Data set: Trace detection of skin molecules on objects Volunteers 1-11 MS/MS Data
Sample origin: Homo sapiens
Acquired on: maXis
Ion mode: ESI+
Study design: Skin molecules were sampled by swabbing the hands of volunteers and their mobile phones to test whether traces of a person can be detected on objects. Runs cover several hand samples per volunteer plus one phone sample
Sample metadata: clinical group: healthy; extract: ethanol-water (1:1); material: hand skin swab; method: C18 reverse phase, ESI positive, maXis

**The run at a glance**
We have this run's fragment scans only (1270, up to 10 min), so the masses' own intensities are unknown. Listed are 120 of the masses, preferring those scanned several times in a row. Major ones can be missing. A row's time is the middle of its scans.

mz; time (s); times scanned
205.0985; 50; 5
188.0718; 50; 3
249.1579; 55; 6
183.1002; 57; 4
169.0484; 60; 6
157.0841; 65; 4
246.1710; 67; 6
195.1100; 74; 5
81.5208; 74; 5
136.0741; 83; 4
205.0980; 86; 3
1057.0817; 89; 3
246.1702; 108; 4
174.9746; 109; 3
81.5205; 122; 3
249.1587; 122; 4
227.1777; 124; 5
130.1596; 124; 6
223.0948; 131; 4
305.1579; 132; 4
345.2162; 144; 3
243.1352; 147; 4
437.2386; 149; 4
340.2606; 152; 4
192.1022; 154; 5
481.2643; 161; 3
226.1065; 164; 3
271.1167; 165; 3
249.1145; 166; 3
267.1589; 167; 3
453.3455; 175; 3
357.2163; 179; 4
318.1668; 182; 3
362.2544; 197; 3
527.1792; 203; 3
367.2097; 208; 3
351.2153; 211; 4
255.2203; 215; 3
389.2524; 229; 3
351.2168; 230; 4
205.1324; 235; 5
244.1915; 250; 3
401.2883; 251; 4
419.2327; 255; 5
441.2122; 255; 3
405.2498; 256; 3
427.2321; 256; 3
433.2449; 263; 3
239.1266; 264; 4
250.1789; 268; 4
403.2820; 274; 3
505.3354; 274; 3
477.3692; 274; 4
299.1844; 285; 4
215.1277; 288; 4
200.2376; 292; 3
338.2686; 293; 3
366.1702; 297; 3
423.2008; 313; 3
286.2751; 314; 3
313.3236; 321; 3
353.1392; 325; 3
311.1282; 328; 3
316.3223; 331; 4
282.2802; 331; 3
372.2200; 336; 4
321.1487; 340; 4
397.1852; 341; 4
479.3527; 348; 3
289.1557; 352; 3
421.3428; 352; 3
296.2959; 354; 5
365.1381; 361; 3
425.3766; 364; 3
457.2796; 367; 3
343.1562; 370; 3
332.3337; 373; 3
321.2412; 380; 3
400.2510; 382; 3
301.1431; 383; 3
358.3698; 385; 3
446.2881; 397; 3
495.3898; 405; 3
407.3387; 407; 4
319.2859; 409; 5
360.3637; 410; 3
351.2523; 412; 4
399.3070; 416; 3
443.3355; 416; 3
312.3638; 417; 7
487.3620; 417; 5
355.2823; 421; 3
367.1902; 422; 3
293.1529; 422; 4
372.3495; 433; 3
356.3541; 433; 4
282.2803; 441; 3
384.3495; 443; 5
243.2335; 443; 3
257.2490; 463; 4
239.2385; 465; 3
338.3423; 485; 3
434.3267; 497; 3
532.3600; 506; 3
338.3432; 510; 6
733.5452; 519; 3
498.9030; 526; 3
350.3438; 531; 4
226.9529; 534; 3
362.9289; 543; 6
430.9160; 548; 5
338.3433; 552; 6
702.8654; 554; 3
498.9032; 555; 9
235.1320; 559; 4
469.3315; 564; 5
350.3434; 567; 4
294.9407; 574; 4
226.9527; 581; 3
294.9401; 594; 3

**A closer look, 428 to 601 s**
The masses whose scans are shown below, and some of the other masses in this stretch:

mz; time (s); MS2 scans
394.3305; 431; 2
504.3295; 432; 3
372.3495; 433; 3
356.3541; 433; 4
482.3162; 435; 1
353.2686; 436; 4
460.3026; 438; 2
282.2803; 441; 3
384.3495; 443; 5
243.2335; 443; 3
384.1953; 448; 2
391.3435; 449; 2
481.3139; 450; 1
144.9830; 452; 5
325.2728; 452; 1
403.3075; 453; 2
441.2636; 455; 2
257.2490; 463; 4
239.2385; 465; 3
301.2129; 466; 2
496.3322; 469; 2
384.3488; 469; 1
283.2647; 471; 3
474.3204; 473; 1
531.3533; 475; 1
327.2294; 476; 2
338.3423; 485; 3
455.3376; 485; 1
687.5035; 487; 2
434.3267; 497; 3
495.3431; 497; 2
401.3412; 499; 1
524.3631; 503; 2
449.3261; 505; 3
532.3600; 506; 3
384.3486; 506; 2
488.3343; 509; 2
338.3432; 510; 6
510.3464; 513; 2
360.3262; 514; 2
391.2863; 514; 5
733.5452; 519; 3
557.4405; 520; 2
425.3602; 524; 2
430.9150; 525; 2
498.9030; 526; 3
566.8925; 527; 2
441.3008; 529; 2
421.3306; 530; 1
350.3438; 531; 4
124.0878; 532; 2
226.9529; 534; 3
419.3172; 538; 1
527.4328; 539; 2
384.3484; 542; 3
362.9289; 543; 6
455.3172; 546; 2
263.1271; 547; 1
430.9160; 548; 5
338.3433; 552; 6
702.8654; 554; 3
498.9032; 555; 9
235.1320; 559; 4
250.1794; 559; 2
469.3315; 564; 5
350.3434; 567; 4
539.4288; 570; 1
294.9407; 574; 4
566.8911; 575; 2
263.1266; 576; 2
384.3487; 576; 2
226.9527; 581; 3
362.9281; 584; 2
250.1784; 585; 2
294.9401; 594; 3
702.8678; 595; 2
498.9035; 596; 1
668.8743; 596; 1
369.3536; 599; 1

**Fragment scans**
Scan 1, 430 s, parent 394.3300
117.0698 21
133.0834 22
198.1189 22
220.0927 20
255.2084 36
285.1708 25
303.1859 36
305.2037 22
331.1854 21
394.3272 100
Tentative composition C22H45NNaO3+. Another ion of the same compound would help confirm this. Some main peaks are unassigned, so the spectrum may be mixed.

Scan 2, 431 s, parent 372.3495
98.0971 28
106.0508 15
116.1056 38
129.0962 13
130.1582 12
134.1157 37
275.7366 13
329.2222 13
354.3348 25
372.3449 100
Ion formula C22H46NO3+; adduct and structure open.

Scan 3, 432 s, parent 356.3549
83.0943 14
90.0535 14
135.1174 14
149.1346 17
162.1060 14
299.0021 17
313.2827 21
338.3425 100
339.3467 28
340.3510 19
Ion formula C22H46NO2+; adduct and structure open. Some main peaks are unassigned, so the spectrum may be mixed.

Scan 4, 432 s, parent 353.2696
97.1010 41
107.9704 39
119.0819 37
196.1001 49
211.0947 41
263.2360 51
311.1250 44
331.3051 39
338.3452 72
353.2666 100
Tentative composition C19H38NaO4+. Another ion of the same compound would help confirm this. Some main peaks are unassigned, so the spectrum may be mixed.

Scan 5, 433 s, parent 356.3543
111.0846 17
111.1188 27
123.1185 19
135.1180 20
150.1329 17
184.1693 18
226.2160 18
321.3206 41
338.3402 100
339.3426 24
Ion formula C22H46NO2+; adduct and structure open.

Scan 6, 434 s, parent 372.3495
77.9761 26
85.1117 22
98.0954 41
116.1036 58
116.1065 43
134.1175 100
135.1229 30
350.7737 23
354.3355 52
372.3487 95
Ion formula C22H46NO3+; adduct and structure open. Some main peaks are unassigned, so the spectrum may be mixed.

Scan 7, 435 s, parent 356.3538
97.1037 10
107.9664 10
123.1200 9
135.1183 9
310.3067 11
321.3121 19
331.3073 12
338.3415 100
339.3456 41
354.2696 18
Ion formula C22H46NO2+; adduct and structure open. This scan alone may not settle the call.

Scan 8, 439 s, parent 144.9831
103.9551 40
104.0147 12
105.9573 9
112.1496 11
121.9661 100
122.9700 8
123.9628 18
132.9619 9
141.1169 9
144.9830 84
Reads as inorganic or metal-containing ion.

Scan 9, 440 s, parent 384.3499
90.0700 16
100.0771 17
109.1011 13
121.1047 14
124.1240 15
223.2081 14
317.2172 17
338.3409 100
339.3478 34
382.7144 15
Ion formula C23H46NO3+; adduct and structure open.

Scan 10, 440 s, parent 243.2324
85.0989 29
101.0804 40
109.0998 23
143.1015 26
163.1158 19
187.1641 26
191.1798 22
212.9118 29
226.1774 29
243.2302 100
Tentative composition C15H31O2+. This scan alone may not settle the call. Some main peaks are unassigned, so the spectrum may be mixed.

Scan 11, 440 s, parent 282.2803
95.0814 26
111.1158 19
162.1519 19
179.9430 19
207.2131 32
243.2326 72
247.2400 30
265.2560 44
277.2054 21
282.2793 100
Ion formula C18H36NO+; adduct and structure open. This scan alone may not settle the call. Some main peaks are unassigned, so the spectrum may be mixed.

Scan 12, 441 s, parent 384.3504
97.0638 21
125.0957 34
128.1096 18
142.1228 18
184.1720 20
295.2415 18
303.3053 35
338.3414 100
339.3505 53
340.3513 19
Ion formula C23H46NO3+; adduct and structure open.

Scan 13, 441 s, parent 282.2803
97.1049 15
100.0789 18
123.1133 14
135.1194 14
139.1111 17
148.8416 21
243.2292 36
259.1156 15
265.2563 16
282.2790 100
Tentative composition C18H36NO+. This scan alone may not settle the call. Some main peaks are unassigned, so the spectrum may be mixed.

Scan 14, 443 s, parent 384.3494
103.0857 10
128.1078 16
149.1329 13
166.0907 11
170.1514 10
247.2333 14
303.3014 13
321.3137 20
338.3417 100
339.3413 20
Ion formula C23H46NO3+; adduct and structure open.
Peak assignments:
  128.1078 = C7H14NO+
  149.1329 = C11H17+
  321.3137 = C22H41O+ loss of CH5NO2
  338.3417 = C22H44NO+ loss of CH2O2

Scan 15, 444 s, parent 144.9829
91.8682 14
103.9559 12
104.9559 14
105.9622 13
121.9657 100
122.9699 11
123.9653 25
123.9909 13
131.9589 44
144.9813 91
Reads as inorganic or metal-containing ion.

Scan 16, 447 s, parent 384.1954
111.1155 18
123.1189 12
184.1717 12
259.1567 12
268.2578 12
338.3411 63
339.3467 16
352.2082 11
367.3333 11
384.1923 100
Ion formula C24H27NNaO2+; adduct and structure open. Another ion of the same compound would help confirm this.

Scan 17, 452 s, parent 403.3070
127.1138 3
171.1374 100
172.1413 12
Tentatively Triethylene glycol bis(2-ethylhexanoate), CCCCC(CC)C(=O)OCCOCCOCCOC(=O)C(CC)CCCC or a related isomer (C22H42O6, [M+H]+). This scan alone may not settle the call.
Candidates for C22H42O6 [M+H]+, with the chance of each:
  Triethylene glycol bis(2-ethylhexanoate), CCCCC(CC)C(=O)OCCOCCOCCOC(=O)C(CC)CCCC 12%
  2-[2-[2-(2-ethylhexanoyloxy)ethoxy]ethoxy]ethyl octanoate, CCCCCCCC(=O)OCCOCCOCCOC(=O)C(CC)CCCC 3%
  not listed 85%
Peak assignments:
  171.1374 = C10H19O2+

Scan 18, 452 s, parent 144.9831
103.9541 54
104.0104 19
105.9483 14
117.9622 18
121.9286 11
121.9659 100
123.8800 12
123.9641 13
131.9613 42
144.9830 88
Reads as inorganic or metal-containing ion.

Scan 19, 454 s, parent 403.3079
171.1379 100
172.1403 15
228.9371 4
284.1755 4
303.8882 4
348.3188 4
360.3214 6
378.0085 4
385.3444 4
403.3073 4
Tentatively Triethylene glycol bis(2-ethylhexanoate), CCCCC(CC)C(=O)OCCOCCOCCOC(=O)C(CC)CCCC or a related isomer (C22H42O6, [M+H]+).
Candidates for C22H42O6 [M+H]+, with the chance of each:
  Triethylene glycol bis(2-ethylhexanoate), CCCCC(CC)C(=O)OCCOCCOCCOC(=O)C(CC)CCCC 31%
  2-[2-[2-(2-ethylhexanoyloxy)ethoxy]ethoxy]ethyl octanoate, CCCCCCCC(=O)OCCOCCOCCOC(=O)C(CC)CCCC 3%
  not listed 66%
Peak assignments:
  171.1379 = C10H19O2+
  403.3073 = C22H43O6+ precursor

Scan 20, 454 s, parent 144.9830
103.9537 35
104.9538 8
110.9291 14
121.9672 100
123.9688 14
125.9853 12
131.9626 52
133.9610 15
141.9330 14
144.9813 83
Reads as inorganic or metal-containing ion.

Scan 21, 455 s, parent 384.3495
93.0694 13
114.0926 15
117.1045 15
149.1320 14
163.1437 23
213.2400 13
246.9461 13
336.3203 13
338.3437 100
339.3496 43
Ion formula C23H46NO3+; adduct and structure open. Some main peaks are unassigned, so the spectrum may be mixed.

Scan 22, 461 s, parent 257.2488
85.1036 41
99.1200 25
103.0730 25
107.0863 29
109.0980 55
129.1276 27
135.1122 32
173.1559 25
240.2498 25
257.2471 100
Tentative composition C16H33O2+. This scan alone may not settle the call. Some main peaks are unassigned, so the spectrum may be mixed.

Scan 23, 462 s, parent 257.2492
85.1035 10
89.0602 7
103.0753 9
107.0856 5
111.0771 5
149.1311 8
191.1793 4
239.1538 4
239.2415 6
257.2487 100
Ion formula C16H33O2+; adduct and structure open.

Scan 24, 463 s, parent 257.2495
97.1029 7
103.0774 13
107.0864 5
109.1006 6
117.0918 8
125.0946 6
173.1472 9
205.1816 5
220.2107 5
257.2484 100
Ion formula C16H33O2+; adduct and structure open.

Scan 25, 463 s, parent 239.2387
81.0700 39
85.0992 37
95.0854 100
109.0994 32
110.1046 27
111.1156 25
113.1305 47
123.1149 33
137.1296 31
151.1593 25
Ion formula C16H31O+; adduct and structure open. Some main peaks are unassigned, so the spectrum may be mixed.

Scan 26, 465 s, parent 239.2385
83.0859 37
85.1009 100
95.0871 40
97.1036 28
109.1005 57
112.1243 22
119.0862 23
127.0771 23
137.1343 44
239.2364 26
Likely formula C16H30O ([M+H]+, ion C16H31O+). Some main peaks are unassigned, so the spectrum may be mixed.

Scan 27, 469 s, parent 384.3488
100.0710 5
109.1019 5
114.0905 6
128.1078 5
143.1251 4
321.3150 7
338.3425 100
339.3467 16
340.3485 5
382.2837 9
Likely formula C23H45NO3 ([M+H]+, ion C23H46NO3+).
Peak assignments:
  109.1019 = C8H13+
  114.0905 = C6H12NO+
  128.1078 = C7H14NO+
  321.3150 = C22H41O+ loss of CH5NO2
  338.3425 = C22H44NO+ loss of CH2O2

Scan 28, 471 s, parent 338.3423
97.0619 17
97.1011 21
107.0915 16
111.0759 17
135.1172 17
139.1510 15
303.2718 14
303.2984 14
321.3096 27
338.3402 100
Tentative composition C22H44NO+. This scan alone may not settle the call. Some main peaks are unassigned, so the spectrum may be mixed.

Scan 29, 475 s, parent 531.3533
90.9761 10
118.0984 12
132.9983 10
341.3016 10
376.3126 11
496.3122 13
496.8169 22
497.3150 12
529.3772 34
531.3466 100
Precursor loses H2O + NH3 to 496.3122. Low-mass fragments fit 118.0984 C4H12N3O+.

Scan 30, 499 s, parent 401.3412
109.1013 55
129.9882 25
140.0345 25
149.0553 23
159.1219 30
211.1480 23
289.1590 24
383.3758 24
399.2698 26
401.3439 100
Low-mass fragments fit 140.0345 C6H6NO3+, 109.1013 C8H13+.

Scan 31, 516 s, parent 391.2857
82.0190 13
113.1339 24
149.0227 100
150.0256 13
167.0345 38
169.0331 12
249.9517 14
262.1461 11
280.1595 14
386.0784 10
Likely formula C24H38O4 ([M+H]+, ion C24H39O4+). Class: Benzene and substituted derivatives.
Peak assignments:
  149.0227 = C8H5O3+
  167.0345 = C8H7O4+

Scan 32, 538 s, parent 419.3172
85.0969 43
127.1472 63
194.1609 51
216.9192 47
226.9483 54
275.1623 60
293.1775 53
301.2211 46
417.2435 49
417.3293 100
Tentative composition C26H43O4+. This spectrum alone may not be enough to confirm it. Some main peaks are unassigned, so the spectrum may be mixed.

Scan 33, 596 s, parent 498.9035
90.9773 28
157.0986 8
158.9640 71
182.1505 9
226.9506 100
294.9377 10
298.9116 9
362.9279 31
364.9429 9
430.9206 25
Reads as salt cluster ion. This scan alone may not settle the call.

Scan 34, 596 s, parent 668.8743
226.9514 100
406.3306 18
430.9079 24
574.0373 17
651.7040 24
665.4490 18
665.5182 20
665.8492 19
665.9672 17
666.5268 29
Unassigned.

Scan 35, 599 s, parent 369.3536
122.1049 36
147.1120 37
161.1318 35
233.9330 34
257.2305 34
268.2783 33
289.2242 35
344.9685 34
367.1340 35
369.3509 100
Tentative composition C27H45+. This spectrum alone may not be enough to confirm it. Some main peaks are unassigned, so the spectrum may be mixed.

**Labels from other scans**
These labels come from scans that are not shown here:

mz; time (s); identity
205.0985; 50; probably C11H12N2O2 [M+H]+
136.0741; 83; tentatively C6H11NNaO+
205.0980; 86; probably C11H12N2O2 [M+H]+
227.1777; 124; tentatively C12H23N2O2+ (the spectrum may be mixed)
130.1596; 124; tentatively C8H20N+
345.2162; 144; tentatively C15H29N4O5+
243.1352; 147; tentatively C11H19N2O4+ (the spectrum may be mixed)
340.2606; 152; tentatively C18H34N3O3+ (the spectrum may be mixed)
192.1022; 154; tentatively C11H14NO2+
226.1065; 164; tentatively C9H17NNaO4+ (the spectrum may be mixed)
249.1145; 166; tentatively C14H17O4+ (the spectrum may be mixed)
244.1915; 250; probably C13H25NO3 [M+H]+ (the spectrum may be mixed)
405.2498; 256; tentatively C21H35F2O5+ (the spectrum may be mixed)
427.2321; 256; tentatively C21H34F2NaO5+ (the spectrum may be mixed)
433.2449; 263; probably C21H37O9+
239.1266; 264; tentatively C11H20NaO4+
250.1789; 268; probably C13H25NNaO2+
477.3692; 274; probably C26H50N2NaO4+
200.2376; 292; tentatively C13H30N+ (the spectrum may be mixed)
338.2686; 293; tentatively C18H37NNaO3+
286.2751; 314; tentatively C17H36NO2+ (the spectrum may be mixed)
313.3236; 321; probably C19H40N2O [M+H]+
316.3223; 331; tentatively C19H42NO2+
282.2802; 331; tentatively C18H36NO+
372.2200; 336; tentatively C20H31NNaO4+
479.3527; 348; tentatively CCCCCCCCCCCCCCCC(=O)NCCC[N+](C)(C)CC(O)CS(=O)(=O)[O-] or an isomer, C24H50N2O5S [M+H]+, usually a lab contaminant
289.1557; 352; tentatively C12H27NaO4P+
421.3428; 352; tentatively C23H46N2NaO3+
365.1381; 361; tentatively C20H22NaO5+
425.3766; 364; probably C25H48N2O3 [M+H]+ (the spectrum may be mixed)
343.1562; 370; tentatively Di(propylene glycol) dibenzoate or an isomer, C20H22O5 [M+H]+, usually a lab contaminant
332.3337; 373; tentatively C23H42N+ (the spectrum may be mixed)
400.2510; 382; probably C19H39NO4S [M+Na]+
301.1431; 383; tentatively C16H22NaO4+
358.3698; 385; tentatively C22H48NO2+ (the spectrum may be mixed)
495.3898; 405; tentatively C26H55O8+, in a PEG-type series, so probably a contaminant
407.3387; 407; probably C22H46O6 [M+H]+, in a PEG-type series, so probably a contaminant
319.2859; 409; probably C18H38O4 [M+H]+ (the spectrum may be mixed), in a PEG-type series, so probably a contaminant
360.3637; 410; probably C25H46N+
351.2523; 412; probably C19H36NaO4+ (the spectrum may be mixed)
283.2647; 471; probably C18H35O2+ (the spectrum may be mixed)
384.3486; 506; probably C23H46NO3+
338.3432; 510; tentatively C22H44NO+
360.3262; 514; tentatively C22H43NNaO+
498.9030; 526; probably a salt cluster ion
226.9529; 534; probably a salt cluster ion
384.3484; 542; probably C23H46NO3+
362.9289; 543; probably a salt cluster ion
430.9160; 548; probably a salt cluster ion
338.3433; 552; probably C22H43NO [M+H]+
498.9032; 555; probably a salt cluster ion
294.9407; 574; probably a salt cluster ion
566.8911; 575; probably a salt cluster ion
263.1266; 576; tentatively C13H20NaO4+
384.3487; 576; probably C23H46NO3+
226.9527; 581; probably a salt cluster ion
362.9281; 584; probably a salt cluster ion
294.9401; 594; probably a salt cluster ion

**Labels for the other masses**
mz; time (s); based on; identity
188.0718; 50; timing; probably [M+H-NH3]+ of the molecule that gives 205.0985 (C11H12N2O2)
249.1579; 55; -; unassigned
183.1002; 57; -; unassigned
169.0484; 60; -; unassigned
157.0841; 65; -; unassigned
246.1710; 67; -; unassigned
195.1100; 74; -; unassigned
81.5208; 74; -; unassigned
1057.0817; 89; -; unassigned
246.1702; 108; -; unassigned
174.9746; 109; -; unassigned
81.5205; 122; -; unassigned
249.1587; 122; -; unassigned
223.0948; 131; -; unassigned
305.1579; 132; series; probably a PEG-type polymer or detergent, in a series 44.026 Da apart in neutral mass
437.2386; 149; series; probably a PEG-type polymer or detergent, in a series 44.026 Da apart in neutral mass
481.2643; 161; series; probably a PEG-type polymer or detergent, in a series 44.026 Da apart in neutral mass
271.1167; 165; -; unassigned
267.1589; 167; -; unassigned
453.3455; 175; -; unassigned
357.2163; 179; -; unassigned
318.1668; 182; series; probably a PEG-type polymer or detergent, in a series 44.026 Da apart in neutral mass
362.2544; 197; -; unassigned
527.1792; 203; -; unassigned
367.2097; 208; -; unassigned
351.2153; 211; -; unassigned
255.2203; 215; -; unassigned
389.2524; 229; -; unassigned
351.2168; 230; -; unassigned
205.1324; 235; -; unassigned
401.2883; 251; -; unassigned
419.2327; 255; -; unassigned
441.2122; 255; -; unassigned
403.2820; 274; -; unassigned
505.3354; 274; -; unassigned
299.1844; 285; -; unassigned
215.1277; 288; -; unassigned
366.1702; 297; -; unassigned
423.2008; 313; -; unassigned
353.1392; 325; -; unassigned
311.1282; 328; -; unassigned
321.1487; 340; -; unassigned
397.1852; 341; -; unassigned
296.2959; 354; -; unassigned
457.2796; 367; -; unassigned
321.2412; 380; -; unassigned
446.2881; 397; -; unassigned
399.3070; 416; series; probably a PEG-type polymer or detergent, in a series 44.026 Da apart in neutral mass
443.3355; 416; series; probably a PEG-type polymer or detergent, in a series 44.026 Da apart in neutral mass
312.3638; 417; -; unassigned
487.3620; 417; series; probably a PEG-type polymer or detergent, in a series 44.026 Da apart in neutral mass
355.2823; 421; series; probably a PEG-type polymer or detergent, in a series 44.026 Da apart in neutral mass
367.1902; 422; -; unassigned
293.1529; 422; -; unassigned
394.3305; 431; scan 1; tentatively C22H45NNaO3+ (the spectrum may be mixed)
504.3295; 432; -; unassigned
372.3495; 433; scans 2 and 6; probably C22H46NO3+
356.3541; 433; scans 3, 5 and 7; probably C22H46NO2+ (the spectrum may be mixed)
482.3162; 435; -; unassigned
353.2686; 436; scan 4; tentatively C19H38NaO4+ (the spectrum may be mixed)
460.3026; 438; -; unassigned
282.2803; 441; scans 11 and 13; probably C18H36NO+ (the spectrum may be mixed)
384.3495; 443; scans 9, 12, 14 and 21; probably C23H46NO3+
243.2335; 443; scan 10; tentatively C15H31O2+ (the spectrum may be mixed)
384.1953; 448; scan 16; probably C24H27NNaO2+
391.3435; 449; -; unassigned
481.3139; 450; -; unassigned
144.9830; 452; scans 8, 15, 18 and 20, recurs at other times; probably an inorganic or metal-containing ion (perhaps background, or a peak's tail)
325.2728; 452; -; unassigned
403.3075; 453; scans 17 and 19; tentatively Triethylene glycol bis(2-ethylhexanoate) or an isomer, C22H42O6 [M+H]+, usually a lab contaminant
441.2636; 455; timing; probably [M+K]+ of the molecule that gives 403.3075 (tentatively Triethylene glycol bis(2-ethylhexanoate) or an isomer), usually a lab contaminant
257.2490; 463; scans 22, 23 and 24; tentatively C16H33O2+ (the spectrum may be mixed)
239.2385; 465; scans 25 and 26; probably C16H30O [M+H]+ (the spectrum may be mixed)
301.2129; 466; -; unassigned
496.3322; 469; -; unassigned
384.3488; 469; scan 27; probably C23H45NO3 [M+H]+
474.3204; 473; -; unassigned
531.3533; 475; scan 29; unassigned
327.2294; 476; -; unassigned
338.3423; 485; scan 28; tentatively C22H44NO+ (the spectrum may be mixed)
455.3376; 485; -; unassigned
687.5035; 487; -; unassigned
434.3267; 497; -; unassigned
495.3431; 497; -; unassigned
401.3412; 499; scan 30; unassigned
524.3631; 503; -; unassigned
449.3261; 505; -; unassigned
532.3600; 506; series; probably a PEG-type polymer or detergent, in a series 44.026 Da apart in neutral mass
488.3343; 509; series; probably a PEG-type polymer or detergent, in a series 44.026 Da apart in neutral mass
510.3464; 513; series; probably a PEG-type polymer or detergent, in a series 44.026 Da apart in neutral mass
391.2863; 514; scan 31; probably C24H38O4 [M+H]+
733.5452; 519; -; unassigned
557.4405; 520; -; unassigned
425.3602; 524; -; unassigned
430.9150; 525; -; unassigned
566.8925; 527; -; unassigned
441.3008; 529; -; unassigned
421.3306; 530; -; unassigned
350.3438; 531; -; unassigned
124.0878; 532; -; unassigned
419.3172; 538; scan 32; tentatively C26H43O4+ (the spectrum may be mixed)
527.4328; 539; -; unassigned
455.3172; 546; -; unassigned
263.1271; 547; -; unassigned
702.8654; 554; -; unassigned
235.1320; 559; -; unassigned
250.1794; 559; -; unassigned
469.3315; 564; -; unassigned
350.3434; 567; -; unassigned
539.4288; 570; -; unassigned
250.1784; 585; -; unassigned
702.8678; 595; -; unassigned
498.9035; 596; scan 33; probably a salt cluster ion
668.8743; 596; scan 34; unassigned
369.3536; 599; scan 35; tentatively C27H45+ (the spectrum may be mixed)

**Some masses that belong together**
- At 50 s, 2 masses probably come from one molecule, C11H12N2O2: 205.0985 [M+H]+ and 188.0718 [M+H-NH3]+.
- At 453 s, 2 masses probably come from one molecule, tentatively Triethylene glycol bis(2-ethylhexanoate) or an isomer (C22H42O6), usually a lab contaminant: 403.3075 [M+H]+ and 441.2636 [M+K]+.